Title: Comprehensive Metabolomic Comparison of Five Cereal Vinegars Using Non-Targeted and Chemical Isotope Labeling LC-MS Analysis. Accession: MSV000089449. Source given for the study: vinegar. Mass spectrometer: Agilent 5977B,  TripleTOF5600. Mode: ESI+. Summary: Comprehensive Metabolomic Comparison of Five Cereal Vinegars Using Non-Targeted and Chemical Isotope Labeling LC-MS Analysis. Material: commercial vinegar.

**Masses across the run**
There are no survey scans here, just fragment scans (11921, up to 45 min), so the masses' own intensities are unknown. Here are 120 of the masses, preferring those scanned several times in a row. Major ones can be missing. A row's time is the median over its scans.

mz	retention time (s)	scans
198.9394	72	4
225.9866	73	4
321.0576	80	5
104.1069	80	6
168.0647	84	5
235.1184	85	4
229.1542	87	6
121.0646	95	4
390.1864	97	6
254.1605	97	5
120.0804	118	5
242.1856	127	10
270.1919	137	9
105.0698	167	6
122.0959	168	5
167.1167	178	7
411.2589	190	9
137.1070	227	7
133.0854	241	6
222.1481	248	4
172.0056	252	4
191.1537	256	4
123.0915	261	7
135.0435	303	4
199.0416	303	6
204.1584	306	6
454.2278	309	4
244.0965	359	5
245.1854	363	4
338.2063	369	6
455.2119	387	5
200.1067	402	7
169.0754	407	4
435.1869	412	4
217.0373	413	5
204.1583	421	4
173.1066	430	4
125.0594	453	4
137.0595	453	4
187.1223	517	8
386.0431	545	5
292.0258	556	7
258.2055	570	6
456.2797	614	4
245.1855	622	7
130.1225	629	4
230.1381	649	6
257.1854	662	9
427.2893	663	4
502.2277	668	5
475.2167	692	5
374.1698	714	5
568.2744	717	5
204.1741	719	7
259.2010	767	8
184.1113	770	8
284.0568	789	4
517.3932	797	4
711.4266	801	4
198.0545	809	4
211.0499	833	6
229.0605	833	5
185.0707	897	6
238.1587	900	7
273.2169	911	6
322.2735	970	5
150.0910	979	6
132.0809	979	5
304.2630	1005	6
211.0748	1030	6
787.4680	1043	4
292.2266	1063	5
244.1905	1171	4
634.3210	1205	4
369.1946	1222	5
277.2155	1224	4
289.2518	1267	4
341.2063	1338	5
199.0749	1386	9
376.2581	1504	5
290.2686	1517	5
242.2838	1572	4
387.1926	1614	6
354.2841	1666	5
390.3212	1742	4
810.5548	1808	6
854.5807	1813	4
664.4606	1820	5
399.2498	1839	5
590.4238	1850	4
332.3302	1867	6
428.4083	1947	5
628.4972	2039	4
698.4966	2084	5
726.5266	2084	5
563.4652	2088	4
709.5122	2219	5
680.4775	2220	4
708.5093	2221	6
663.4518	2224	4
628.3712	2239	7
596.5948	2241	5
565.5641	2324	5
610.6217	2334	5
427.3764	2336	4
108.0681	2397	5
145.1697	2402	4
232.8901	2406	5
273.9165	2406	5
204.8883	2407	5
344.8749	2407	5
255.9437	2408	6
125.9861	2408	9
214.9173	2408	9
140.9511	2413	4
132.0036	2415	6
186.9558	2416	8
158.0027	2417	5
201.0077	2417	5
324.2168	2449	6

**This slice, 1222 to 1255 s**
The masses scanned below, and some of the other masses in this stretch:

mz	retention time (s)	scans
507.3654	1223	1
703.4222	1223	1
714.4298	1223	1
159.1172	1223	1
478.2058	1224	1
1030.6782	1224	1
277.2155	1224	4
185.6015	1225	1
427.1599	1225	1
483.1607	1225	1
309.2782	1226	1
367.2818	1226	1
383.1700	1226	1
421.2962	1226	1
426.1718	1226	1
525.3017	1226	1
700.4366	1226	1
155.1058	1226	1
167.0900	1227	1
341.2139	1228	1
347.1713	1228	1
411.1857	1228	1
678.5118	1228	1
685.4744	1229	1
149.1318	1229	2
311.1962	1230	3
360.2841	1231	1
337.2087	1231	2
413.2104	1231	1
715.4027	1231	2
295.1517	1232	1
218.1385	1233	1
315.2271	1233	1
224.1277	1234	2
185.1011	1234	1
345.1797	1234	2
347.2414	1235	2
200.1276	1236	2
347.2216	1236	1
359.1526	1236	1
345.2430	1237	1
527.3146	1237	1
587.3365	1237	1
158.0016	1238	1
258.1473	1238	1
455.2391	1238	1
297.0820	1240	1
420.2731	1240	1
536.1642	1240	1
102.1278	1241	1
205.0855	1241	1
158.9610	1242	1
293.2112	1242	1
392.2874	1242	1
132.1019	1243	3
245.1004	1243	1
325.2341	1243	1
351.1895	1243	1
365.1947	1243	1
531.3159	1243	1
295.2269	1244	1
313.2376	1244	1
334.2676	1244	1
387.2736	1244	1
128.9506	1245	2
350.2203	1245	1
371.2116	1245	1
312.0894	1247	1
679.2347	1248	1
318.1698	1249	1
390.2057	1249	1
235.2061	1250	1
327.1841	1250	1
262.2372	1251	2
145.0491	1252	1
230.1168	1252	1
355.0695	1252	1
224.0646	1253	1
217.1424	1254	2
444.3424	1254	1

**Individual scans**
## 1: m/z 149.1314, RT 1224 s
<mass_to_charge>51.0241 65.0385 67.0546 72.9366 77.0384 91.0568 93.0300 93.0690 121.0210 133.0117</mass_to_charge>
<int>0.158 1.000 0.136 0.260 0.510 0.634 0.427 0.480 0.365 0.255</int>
Neutral losses: C4H8 to 93.0690. Ion formula probably C11H17+.

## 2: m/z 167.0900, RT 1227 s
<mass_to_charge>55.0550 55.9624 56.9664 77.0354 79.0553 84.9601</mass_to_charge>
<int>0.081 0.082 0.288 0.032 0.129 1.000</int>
Small ions: 79.0553 C6H7+, 55.0550 C4H7+.

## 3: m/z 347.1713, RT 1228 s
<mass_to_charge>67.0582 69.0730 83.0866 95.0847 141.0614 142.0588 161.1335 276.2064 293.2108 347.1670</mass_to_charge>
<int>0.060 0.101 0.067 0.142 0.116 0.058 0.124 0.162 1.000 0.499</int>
Small ions: 83.0866 C6H11+.

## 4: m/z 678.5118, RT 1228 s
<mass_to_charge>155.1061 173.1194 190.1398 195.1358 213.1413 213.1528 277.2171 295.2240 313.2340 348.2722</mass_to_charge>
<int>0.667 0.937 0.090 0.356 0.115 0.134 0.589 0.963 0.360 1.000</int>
Ion formula probably C36H72NO10+. A better scan would help confirm this.

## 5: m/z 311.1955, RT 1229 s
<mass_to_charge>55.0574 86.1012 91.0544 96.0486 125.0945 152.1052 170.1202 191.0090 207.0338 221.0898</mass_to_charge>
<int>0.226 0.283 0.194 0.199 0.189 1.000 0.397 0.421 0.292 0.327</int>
Ion formula probably C16H27N2O4+. Some main peaks are unassigned, so the spectrum may be mixed.

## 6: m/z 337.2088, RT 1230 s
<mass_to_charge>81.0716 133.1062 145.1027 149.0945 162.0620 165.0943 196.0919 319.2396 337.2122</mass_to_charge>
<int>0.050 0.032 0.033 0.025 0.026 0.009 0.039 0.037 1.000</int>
Composition C16H30N2NaO4+; not identified further. Another ion of the same compound would help confirm this.

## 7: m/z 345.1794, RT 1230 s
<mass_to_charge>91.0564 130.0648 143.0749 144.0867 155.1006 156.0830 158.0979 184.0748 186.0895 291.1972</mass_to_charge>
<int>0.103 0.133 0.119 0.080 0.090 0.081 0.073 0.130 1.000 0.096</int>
C19H25N2O4+; most likely C19H24N2O4 as [M+H]+. No structure assigned.

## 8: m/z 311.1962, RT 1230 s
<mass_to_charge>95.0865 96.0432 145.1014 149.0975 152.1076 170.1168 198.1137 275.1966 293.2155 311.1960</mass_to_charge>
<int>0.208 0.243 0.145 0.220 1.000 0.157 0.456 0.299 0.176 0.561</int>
Ion formula probably C16H27N2O4+.

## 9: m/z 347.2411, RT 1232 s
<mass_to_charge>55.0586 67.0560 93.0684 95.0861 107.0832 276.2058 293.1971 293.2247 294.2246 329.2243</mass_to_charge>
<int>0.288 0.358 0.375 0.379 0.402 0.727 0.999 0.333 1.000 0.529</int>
Ion formula probably C18H35O6+. Another ion of the same compound would help confirm this.

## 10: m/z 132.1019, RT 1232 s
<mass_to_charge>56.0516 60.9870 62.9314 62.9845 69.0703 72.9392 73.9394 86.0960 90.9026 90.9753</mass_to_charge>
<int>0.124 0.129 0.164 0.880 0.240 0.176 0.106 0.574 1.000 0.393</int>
Neutral losses: CH2O2 to 86.0960. C6H14NO2+; most likely C6H13NO2 as [M+H]+. No structure assigned. Some main peaks are unassigned, so the spectrum may be mixed.

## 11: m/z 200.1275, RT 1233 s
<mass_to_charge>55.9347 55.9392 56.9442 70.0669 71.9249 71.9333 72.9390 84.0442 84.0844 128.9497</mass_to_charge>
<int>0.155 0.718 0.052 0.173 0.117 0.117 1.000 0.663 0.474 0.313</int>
Ion formula probably C10H18NO3+. Some main peaks are unassigned, so the spectrum may be mixed.

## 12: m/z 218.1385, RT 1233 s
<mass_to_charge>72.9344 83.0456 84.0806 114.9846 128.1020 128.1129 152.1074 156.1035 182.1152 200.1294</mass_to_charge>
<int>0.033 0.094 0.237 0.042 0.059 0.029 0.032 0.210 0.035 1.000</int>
Neutral losses: H2O to 200.1294. Ion formula probably C10H20NO4+. Another ion of the same compound would help confirm this.

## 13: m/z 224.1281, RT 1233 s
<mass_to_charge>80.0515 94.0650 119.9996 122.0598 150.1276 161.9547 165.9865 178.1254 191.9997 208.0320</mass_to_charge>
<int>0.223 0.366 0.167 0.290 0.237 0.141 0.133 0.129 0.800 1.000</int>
Neutral losses: C2H2O3 to 150.1276. Composition C12H18NO3+; not identified further. A better scan would help confirm this. Some main peaks are unassigned, so the spectrum may be mixed.

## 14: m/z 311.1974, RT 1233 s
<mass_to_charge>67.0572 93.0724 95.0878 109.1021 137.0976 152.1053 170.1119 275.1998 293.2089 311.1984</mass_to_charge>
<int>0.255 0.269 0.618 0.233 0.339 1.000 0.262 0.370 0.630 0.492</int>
Ion formula probably C21H27O2+. This spectrum alone may not be enough to confirm it. Some main peaks are unassigned, so the spectrum may be mixed.

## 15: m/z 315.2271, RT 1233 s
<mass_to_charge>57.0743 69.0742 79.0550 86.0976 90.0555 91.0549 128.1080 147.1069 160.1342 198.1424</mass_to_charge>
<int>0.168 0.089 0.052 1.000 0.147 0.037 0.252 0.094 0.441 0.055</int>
C16H31N2O4+; most likely C16H30N2O4 as [M+H]+. No structure assigned. Likely class: Carboxylic acids and derivatives.

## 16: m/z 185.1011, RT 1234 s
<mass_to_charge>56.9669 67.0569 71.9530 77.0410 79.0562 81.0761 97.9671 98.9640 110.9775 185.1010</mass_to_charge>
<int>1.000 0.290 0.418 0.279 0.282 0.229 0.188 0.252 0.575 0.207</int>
No confident match or formula.

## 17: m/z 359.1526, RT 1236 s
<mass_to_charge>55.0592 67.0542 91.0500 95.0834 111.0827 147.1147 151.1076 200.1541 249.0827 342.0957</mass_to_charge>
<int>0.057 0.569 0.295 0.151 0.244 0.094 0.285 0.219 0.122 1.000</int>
Small ions: 151.1076 C5H15N2O3+, 67.0542 C5H7+.

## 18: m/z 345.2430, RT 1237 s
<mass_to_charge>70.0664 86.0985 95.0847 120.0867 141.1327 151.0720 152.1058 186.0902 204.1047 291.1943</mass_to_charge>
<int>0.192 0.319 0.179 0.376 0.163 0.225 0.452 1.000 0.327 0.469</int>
Unassigned.

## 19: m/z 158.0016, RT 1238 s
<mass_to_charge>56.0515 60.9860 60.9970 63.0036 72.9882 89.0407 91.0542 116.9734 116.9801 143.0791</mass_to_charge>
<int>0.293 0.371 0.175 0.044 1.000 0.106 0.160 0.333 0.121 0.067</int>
Reads as inorganic or metal-containing ion.

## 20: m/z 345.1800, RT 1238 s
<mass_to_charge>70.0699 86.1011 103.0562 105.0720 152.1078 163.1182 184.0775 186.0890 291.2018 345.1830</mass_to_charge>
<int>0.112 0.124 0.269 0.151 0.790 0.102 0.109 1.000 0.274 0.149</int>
C19H25N2O4+; most likely C19H24N2O4 as [M+H]+. No structure assigned.

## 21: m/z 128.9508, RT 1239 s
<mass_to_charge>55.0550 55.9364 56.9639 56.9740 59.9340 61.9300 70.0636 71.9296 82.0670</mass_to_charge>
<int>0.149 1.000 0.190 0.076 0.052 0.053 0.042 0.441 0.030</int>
Reads as inorganic or metal-containing ion.

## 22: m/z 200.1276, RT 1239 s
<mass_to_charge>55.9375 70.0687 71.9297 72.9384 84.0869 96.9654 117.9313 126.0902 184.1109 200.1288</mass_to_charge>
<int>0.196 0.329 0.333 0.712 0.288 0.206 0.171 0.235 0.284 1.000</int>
Ion formula probably C10H18NO3+. Some main peaks are unassigned, so the spectrum may be mixed.

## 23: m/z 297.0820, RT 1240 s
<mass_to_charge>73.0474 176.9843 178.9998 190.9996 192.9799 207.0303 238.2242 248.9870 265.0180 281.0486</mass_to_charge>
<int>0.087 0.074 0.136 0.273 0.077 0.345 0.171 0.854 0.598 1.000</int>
Reads as siloxane background ion.

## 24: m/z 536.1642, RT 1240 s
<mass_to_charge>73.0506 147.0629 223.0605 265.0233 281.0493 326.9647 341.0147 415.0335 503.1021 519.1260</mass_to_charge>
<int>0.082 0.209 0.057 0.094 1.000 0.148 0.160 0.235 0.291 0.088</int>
Reads as siloxane background ion.

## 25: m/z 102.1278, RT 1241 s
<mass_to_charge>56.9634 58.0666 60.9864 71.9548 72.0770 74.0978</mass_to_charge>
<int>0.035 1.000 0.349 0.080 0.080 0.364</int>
Neutral losses: C2H4 to 74.0978. Composition C6H16N+; not identified further. A better scan would help confirm this.

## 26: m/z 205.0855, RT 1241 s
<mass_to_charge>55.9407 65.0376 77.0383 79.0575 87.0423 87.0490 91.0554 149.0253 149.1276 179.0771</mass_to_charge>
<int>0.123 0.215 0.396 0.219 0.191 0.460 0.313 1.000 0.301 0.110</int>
Ion formula probably C12H13O3+. Some main peaks are unassigned, so the spectrum may be mixed.

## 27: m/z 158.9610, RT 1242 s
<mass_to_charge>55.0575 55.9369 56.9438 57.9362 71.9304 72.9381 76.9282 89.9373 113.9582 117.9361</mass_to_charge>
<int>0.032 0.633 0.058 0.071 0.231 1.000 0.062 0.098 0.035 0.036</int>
Reads as inorganic or metal-containing ion.

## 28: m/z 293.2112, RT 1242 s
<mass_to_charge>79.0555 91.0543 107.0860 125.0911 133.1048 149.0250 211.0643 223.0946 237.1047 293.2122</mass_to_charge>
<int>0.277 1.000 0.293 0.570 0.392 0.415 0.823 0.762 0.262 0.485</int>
Ion formula probably C18H29O3+.

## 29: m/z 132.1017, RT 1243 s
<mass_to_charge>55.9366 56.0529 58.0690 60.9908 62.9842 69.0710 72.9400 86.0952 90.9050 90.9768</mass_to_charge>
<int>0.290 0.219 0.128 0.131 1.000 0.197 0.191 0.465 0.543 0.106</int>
Composition C6H14NO2+; not identified further. Some main peaks are unassigned, so the spectrum may be mixed.

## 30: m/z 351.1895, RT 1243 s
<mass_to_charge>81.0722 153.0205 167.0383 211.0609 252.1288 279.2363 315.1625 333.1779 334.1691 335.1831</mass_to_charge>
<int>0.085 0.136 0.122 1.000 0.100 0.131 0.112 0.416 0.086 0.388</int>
Ion formula probably C18H27N2O5+.

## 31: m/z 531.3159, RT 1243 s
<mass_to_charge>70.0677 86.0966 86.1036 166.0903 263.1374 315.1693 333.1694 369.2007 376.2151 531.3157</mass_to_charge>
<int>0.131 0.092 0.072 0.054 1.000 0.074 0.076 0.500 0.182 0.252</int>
Ion formula probably C28H43N4O6+.
Chance of each structure for C28H42N4O6 [M+H]+:
CC(C)(C)OC(=O)NCCCCC(C(=O)NC1C2CCC(CC2)C1C(N)=O)N(Cc1ccccc1)C(=O)O: 6%
CCC(C)C(NC(=O)C(CC(C)C)NC(C)=O)C(=O)NC(Cc1ccccc1)C(=O)N1CCCC1C(=O)O (in silico): 4%
none of these: 90%

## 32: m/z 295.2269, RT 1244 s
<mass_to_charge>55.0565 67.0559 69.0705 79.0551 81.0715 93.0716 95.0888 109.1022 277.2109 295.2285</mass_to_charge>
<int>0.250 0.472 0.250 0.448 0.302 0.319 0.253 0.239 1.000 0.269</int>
Composition C18H31O3+; not identified further. A better scan would help confirm this. Some main peaks are unassigned, so the spectrum may be mixed.

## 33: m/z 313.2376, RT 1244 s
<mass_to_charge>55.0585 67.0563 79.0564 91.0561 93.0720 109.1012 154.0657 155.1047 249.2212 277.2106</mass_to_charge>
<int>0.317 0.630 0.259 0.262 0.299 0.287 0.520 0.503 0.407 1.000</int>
Neutral losses: CH2O2 + H2O to 249.2212. Ion formula probably C18H33O4+. Some main peaks are unassigned, so the spectrum may be mixed.

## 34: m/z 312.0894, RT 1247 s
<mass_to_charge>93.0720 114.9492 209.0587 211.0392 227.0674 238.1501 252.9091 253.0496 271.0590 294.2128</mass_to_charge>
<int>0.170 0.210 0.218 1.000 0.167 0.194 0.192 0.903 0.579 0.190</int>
No confident match or formula.

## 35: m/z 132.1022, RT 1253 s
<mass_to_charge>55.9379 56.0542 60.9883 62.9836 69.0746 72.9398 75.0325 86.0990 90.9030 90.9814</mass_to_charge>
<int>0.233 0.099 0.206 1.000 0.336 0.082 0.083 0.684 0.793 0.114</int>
Composition C6H14NO2+; not identified further. Some main peaks are unassigned, so the spectrum may be mixed.

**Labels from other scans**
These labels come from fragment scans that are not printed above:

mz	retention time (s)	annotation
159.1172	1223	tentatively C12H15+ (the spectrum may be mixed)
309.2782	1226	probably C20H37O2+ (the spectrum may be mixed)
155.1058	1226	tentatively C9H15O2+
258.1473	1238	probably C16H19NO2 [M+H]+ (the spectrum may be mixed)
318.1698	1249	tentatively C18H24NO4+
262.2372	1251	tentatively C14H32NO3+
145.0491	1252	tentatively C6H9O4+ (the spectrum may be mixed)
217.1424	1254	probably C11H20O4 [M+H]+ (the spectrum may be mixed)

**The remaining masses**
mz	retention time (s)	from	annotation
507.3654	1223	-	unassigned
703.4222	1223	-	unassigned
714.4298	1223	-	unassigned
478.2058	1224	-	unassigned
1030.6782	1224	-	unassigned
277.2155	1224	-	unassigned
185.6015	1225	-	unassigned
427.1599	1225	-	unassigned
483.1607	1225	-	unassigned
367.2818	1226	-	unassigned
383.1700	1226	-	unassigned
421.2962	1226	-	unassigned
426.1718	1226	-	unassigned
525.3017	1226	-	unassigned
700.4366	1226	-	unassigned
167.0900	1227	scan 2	unassigned
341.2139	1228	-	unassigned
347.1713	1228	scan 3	unassigned
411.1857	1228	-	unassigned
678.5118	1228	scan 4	tentatively C36H72NO10+
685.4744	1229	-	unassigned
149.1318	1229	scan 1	tentatively C11H17+
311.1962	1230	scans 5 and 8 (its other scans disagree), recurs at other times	tentatively C16H27N2O4+ (the spectrum may be mixed) (perhaps background, or a peak's tail)
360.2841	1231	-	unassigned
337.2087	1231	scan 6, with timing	probably [M+Na]+ of the molecule that gives 315.2271 (C16H30N2O4)
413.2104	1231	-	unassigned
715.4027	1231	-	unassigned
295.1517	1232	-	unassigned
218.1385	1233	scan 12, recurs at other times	tentatively C10H20NO4+ (perhaps background, or a peak's tail)
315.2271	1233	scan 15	probably C16H30N2O4 [M+H]+
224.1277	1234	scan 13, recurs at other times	probably C12H18NO3+ (the spectrum may be mixed) (perhaps background, or a peak's tail)
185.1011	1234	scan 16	unassigned
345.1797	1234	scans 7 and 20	probably C19H24N2O4 [M+H]+
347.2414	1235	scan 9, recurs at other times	tentatively C18H35O6+ (perhaps background, or a peak's tail)
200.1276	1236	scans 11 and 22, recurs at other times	tentatively C10H18NO3+ (the spectrum may be mixed) (perhaps background, or a peak's tail)
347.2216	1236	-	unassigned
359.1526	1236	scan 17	unassigned
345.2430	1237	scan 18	unassigned
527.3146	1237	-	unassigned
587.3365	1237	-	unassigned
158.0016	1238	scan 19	probably an inorganic or metal-containing ion
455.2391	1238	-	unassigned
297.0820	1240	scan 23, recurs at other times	probably a siloxane background ion (perhaps background, or a peak's tail)
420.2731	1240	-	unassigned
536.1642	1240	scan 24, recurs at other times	probably a siloxane background ion (perhaps background, or a peak's tail)
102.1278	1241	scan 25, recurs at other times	probably C6H16N+ (perhaps background, or a peak's tail)
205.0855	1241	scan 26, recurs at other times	tentatively C12H13O3+ (the spectrum may be mixed) (perhaps background, or a peak's tail)
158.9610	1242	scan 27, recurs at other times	probably an inorganic or metal-containing ion (perhaps background, or a peak's tail)
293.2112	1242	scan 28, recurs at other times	tentatively C18H29O3+ (perhaps background, or a peak's tail)
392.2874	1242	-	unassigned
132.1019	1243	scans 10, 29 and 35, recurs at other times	probably C6H13NO2 [M+H]+ (the spectrum may be mixed) (perhaps background, or a peak's tail)
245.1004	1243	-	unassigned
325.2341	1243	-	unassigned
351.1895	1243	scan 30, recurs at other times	tentatively C18H27N2O5+ (perhaps background, or a peak's tail)
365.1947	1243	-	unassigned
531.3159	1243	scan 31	tentatively C28H43N4O6+
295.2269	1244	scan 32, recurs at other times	probably C18H31O3+ (the spectrum may be mixed) (perhaps background, or a peak's tail)
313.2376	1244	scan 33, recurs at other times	tentatively C18H33O4+ (the spectrum may be mixed) (perhaps background, or a peak's tail)
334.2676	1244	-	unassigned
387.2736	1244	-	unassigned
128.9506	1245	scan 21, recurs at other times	probably an inorganic or metal-containing ion (perhaps background, or a peak's tail)
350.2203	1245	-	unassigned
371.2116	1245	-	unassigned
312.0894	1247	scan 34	unassigned
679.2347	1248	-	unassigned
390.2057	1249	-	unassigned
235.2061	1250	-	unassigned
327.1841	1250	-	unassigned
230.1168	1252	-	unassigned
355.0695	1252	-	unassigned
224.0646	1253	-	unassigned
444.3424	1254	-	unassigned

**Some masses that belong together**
- At 1233 s, 2 masses probably come from one molecule, C16H30N2O4: 315.2271 [M+H]+ and 337.2087 [M+Na]+.